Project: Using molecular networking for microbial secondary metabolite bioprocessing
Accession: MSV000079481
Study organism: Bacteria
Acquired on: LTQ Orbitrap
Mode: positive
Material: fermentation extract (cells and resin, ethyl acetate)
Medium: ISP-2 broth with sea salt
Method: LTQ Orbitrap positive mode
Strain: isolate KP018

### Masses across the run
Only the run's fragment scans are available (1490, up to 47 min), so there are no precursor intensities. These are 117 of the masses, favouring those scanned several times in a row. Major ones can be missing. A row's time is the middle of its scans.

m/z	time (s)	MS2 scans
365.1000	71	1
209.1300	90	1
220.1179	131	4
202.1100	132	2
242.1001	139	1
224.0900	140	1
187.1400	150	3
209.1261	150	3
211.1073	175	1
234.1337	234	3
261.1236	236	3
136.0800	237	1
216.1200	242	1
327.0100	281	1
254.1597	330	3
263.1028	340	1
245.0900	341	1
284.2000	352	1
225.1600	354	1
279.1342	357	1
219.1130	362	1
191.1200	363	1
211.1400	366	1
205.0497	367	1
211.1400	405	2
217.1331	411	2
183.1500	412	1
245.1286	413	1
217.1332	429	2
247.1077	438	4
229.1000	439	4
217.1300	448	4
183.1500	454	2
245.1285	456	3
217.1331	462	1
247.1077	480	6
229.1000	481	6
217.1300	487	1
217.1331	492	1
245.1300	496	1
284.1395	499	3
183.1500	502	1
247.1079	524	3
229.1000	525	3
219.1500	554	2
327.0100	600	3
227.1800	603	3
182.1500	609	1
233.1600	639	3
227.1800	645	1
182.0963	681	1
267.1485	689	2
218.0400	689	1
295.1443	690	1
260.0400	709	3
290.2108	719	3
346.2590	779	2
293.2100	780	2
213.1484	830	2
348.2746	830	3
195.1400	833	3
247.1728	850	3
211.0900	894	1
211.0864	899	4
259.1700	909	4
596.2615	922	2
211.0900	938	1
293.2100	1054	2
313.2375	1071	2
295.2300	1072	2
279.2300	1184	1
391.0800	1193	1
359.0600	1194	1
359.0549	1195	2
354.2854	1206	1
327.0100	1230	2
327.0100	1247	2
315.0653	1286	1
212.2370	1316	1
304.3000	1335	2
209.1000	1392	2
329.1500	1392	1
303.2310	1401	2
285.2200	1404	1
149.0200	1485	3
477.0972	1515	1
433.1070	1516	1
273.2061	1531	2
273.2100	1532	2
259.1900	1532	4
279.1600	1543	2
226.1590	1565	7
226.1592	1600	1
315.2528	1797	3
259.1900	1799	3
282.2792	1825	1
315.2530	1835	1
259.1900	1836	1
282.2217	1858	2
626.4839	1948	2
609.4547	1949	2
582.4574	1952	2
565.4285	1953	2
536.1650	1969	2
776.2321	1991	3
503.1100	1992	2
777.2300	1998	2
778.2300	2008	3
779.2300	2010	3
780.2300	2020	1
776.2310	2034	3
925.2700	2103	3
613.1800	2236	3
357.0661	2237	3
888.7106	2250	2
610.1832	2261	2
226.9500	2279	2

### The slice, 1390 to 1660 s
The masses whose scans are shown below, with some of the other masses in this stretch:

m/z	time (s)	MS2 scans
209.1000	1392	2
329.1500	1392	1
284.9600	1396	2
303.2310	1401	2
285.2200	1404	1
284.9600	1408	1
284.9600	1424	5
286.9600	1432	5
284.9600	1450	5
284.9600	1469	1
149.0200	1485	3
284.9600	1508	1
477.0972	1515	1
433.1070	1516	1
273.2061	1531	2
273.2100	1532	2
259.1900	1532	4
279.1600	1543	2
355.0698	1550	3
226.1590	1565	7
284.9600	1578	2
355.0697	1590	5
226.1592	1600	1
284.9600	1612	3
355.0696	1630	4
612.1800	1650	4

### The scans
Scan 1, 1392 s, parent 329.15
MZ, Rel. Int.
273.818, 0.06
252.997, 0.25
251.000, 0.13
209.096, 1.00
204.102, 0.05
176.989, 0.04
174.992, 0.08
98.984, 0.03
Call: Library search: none. Formula: undetermined.

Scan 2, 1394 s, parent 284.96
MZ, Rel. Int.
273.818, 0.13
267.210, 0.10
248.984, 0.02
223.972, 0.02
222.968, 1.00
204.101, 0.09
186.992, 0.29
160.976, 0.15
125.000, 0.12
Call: [M+H]+ of Tris(2-chloroethyl) phosphate (C6H12Cl3O4P); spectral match. O=P(OCCCl)(OCCCl)OCCCl. Belongs to Organic acids and derivatives / Organic phosphoric acids and derivatives.
Peaks:
248.984 C6H12Cl2O4P+ loss of HCl

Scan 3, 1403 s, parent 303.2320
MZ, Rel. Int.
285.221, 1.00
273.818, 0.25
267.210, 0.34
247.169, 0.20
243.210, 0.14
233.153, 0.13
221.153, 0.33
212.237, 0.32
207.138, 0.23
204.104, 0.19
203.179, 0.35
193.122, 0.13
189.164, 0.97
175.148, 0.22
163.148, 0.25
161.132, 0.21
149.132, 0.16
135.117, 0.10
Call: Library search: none. Formula: undetermined. By mass alone: 163.148 C12H19+, 161.132 C12H17+, 149.132 C11H17+, 135.117 C10H15+.

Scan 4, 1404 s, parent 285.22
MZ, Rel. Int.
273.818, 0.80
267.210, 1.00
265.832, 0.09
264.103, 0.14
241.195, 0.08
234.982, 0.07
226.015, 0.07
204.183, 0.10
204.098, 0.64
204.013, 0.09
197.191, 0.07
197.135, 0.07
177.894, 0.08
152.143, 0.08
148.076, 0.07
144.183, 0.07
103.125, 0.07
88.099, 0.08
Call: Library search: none. Formula: undetermined.

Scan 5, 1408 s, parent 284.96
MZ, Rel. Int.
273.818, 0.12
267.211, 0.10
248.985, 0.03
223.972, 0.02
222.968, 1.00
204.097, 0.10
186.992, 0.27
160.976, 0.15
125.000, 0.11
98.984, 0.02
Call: [M+H]+ of Tris(2-chloroethyl) phosphate (C6H12Cl3O4P); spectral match. O=P(OCCCl)(OCCCl)OCCCl. Compound class: Organic acids and derivatives / Organic phosphoric acids and derivatives.
Peaks:
248.985 C6H12Cl2O4P+ loss of HCl

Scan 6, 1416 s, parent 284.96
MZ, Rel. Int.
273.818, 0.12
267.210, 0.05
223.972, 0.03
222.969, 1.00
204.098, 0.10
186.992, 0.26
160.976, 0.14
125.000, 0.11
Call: [M+H]+ of Tris(2-chloroethyl) phosphate (C6H12Cl3O4P); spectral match. O=P(OCCCl)(OCCCl)OCCCl. Class: Organic acids and derivatives / Organic phosphoric acids and derivatives.

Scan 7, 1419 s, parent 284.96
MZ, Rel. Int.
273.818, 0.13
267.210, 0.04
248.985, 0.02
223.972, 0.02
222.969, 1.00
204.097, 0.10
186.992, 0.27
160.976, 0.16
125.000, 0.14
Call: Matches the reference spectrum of Tris(2-chloroethyl) phosphate. Formula C6H12Cl3O4P, ion [M+H]+, structure O=P(OCCCl)(OCCCl)OCCCl. Class: Organic acids and derivatives / Organic phosphoric acids and derivatives.
Peaks:
248.985 C6H12Cl2O4P+ loss of HCl

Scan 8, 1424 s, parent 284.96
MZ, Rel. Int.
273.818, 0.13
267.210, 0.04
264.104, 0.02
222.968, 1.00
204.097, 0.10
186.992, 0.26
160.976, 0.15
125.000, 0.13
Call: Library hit: Tris(2-chloroethyl) phosphate; C6H12Cl3O4P; [M+H]+; O=P(OCCCl)(OCCCl)OCCCl. Compound class: Organic acids and derivatives > Organic phosphoric acids and derivatives.

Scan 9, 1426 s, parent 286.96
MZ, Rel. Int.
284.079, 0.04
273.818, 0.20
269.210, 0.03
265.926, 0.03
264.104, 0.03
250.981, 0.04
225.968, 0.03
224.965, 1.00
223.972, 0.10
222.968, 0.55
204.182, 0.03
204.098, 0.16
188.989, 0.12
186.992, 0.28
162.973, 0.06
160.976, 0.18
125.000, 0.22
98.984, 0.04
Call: Reads as inorganic or metal-containing ion. Estimated probability 0.80.

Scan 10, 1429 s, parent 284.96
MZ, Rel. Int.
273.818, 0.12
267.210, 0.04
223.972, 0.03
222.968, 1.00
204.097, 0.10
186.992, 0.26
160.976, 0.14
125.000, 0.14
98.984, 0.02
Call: [M+H]+, C6H12Cl3O4P, O=P(OCCCl)(OCCCl)OCCCl, Tris(2-chloroethyl) phosphate [level 2]. Class: Organic phosphoric acids and derivatives.

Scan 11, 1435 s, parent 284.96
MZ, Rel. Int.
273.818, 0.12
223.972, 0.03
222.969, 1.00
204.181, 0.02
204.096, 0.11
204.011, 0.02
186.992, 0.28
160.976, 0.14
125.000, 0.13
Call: Neutral formula C6H12Cl3O4P ([M+H]+); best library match Tris(2-chloroethyl) phosphate, SMILES C(CCl)OP(=O)(OCCCl)OCCCl. (Organic acids and derivatives > Organic phosphoric acids and derivatives)

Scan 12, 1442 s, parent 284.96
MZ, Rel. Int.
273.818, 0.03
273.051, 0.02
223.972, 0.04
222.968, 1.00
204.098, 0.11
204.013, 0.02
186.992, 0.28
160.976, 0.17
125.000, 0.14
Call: Level 2: Tris(2-chloroethyl) phosphate | C6H12Cl3O4P | [M+H]+ | O=P(OCCCl)(OCCCl)OCCCl. Belongs to Organic phosphoric acids and derivatives.

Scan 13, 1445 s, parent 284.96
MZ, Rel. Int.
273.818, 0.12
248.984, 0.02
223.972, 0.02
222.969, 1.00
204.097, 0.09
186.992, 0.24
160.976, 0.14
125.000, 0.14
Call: Tris(2-chloroethyl) phosphate, C6H12Cl3O4P, [M+H]+, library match (level 2). SMILES O=P(OCCCl)(OCCCl)OCCCl. Belongs to Organic acids and derivatives > Organic phosphoric acids and derivatives.
Peaks:
248.984 C6H12Cl2O4P+ loss of HCl

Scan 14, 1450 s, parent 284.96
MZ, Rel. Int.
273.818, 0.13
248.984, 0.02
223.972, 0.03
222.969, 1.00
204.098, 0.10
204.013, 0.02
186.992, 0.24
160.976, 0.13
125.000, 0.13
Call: [M+H]+ of Tris(2-chloroethyl) phosphate (C6H12Cl3O4P); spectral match. O=P(OCCCl)(OCCCl)OCCCl. Class: Organic acids and derivatives / Organic phosphoric acids and derivatives.
Peaks:
248.984 C6H12Cl2O4P+ loss of HCl

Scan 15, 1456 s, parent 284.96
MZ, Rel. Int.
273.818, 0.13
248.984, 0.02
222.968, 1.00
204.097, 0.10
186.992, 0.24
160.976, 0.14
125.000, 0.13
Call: Level 2: Tris(2-chloroethyl) phosphate | C6H12Cl3O4P | [M+H]+ | O=P(OCCCl)(OCCCl)OCCCl. Class: Organic acids and derivatives / Organic phosphoric acids and derivatives.
Peaks:
248.984 C6H12Cl2O4P+ loss of HCl

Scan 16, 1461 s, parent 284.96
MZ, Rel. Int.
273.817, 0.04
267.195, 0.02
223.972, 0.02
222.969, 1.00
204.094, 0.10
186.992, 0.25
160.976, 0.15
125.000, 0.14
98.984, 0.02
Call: [M+H]+, C6H12Cl3O4P, O=P(OCCCl)(OCCCl)OCCCl, Tris(2-chloroethyl) phosphate [level 2]. Belongs to Organic acids and derivatives > Organic phosphoric acids and derivatives.

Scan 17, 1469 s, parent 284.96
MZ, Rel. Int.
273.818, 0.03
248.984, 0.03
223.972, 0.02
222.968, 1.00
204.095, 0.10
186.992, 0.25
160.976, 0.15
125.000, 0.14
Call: Tris(2-chloroethyl) phosphate, C6H12Cl3O4P, [M+H]+, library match (level 2). SMILES P(=O)(OCCCl)(OCCCl)OCCCl No standard was run, so an isomer is possible. (Organic acids and derivatives / Organic phosphoric acids and derivatives).
Peaks:
248.984 C6H12Cl2O4P+ loss of HCl

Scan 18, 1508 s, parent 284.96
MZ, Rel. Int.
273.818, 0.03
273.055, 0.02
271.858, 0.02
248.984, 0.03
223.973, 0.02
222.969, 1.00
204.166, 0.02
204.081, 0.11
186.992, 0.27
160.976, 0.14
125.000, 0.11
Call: Putatively Tris(2-chloroethyl) phosphate (C6H12Cl3O4P, [M+H]+): O=P(OCCCl)(OCCCl)OCCCl. Class: Organic phosphoric acids and derivatives.
Peaks:
248.984 C6H12Cl2O4P+ loss of HCl

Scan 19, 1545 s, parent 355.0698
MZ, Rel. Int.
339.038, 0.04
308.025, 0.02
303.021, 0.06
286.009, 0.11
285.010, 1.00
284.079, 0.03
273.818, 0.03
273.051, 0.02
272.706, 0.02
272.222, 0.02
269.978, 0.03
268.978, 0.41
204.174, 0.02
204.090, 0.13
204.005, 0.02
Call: Reads as siloxane background ion. Estimated probability 0.95.

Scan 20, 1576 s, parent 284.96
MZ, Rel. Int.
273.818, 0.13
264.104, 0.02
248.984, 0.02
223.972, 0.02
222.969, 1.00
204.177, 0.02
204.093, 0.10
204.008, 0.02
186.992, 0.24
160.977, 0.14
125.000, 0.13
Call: Tris(2-chloroethyl) phosphate, C6H12Cl3O4P, [M+H]+, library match (level 2). SMILES O=P(OCCCl)(OCCCl)OCCCl. Class: Organic phosphoric acids and derivatives.
Peaks:
248.984 C6H12Cl2O4P+ loss of HCl

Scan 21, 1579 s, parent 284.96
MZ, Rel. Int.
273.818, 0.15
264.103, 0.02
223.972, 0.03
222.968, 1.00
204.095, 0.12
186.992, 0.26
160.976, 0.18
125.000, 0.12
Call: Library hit: Tris(2-chloroethyl) phosphate; C6H12Cl3O4P; [M+H]+; O(CCCl)P(=O)(OCCCl)OCCCl. Belongs to Organic acids and derivatives > Organic phosphoric acids and derivatives.

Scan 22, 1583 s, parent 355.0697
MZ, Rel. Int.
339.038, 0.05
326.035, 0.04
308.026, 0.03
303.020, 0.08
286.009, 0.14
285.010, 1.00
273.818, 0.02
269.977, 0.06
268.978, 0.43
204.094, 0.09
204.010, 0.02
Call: Reads as siloxane background ion. Estimated probability 0.95.

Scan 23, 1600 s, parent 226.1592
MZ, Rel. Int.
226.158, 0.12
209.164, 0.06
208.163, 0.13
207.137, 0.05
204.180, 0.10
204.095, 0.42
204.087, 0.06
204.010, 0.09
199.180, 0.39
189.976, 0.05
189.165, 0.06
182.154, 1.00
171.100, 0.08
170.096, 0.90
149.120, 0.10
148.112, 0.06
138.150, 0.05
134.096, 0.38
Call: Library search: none. Formula: undetermined. By mass alone: 170.096 C12H12N+, 148.112 C10H14N+, 134.096 C9H12N+.

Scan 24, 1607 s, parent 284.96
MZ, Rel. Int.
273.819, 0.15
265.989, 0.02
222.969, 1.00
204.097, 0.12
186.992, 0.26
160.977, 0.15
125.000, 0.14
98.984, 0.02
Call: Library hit: Tris(2-chloroethyl) phosphate; C6H12Cl3O4P; [M+H]+; O=P(OCCCl)(OCCCl)OCCCl. Class: Organic acids and derivatives > Organic phosphoric acids and derivatives.

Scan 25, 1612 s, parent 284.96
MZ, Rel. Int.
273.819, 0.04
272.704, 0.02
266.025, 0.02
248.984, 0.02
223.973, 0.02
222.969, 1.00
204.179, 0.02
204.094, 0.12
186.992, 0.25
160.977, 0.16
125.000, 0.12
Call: C6H12Cl3O4P, seen as [M+H]+. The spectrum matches Tris(2-chloroethyl) phosphate, C(Cl)COP(=O)(OCCCl)OCCCl (MSI level 2). (Organic acids and derivatives / Organic phosphoric acids and derivatives).
Peaks:
248.984 C6H12Cl2O4P+ loss of HCl

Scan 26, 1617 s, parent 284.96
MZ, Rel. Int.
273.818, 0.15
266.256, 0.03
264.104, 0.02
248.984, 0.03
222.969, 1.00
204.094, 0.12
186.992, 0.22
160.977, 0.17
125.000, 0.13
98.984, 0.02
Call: Level 2: Tris(2-chloroethyl) phosphate | C6H12Cl3O4P | [M+H]+ | O=P(OCCCl)(OCCCl)OCCCl. Belongs to Organic phosphoric acids and derivatives.
Peaks:
248.984 C6H12Cl2O4P+ loss of HCl

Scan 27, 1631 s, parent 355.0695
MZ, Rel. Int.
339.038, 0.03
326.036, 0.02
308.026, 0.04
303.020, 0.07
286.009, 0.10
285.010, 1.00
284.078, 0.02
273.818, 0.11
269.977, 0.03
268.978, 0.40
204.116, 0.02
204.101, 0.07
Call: Reads as siloxane background ion. Estimated probability 0.95.

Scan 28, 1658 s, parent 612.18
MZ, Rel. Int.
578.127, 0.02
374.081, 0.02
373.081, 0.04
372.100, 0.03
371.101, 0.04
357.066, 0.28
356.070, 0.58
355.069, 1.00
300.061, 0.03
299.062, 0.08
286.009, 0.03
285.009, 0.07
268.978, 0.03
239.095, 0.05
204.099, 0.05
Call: Reads as siloxane background ion. Estimated probability 0.95.

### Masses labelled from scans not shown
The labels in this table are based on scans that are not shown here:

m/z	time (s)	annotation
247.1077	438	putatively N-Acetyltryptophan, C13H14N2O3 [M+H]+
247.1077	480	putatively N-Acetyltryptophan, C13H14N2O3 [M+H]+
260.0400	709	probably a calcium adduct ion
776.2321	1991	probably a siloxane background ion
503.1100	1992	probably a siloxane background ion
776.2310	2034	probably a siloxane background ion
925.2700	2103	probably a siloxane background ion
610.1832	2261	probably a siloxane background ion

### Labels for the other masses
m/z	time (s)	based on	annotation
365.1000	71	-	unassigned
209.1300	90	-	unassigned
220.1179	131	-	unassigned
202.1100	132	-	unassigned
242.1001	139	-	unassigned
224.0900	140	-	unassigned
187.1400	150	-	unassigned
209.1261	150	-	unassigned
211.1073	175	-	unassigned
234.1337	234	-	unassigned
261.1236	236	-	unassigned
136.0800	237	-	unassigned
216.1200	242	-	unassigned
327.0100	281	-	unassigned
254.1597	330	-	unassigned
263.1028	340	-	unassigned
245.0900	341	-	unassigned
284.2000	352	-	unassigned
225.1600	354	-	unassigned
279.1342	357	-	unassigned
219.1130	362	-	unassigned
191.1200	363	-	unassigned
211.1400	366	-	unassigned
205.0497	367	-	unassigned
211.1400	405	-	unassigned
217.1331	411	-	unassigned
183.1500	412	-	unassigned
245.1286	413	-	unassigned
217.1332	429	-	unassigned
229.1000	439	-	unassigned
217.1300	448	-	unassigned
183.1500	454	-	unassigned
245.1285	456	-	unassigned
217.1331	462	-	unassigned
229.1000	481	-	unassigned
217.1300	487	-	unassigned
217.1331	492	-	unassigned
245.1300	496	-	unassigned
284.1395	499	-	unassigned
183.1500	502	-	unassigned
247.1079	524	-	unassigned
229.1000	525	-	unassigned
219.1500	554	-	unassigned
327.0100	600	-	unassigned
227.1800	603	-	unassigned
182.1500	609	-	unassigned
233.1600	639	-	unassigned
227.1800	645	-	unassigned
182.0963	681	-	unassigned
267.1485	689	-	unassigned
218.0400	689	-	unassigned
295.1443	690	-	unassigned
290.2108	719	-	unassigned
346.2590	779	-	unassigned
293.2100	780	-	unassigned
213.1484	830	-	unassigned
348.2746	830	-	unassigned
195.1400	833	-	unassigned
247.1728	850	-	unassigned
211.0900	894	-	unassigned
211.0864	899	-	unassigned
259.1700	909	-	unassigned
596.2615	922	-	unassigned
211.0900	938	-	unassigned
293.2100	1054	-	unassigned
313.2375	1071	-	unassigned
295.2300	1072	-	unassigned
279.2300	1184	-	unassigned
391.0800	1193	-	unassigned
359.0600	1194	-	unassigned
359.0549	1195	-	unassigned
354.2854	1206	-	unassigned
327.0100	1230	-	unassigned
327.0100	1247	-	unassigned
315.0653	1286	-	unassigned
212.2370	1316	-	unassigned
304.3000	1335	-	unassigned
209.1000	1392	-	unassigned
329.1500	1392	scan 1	unassigned
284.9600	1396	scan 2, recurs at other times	putatively Tris(2-chloroethyl) phosphate, C6H12Cl3O4P [M+H]+, usually a lab contaminant (perhaps background, or a peak's tail)
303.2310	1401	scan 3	unassigned
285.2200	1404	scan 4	unassigned
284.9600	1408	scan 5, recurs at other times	putatively Tris(2-chloroethyl) phosphate, C6H12Cl3O4P [M+H]+, usually a lab contaminant (perhaps background, or a peak's tail)
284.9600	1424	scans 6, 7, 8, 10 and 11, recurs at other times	putatively Tris(2-chloroethyl) phosphate, C6H12Cl3O4P [M+H]+, usually a lab contaminant (perhaps background, or a peak's tail)
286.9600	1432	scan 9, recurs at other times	probably an inorganic or metal-containing ion (perhaps background, or a peak's tail)
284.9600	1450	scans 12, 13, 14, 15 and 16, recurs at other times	putatively Tris(2-chloroethyl) phosphate, C6H12Cl3O4P [M+H]+, usually a lab contaminant (perhaps background, or a peak's tail)
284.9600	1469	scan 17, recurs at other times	putatively Tris(2-chloroethyl) phosphate, C6H12Cl3O4P [M+H]+, usually a lab contaminant (perhaps background, or a peak's tail)
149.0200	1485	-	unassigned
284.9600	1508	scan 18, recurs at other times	putatively Tris(2-chloroethyl) phosphate, C6H12Cl3O4P [M+H]+, usually a lab contaminant (perhaps background, or a peak's tail)
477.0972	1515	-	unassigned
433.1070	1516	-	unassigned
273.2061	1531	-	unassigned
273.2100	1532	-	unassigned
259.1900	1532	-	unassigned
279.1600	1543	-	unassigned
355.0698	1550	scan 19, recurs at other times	probably a siloxane background ion (perhaps background, or a peak's tail)
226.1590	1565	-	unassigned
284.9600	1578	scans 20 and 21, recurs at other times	putatively Tris(2-chloroethyl) phosphate, C6H12Cl3O4P [M+H]+, usually a lab contaminant (perhaps background, or a peak's tail)
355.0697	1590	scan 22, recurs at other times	probably a siloxane background ion (perhaps background, or a peak's tail)
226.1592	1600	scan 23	unassigned
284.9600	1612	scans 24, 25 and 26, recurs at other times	putatively Tris(2-chloroethyl) phosphate, C6H12Cl3O4P [M+H]+, usually a lab contaminant (perhaps background, or a peak's tail)
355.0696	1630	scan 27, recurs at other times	probably a siloxane background ion (perhaps background, or a peak's tail)
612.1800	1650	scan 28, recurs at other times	probably a siloxane background ion (perhaps background, or a peak's tail)
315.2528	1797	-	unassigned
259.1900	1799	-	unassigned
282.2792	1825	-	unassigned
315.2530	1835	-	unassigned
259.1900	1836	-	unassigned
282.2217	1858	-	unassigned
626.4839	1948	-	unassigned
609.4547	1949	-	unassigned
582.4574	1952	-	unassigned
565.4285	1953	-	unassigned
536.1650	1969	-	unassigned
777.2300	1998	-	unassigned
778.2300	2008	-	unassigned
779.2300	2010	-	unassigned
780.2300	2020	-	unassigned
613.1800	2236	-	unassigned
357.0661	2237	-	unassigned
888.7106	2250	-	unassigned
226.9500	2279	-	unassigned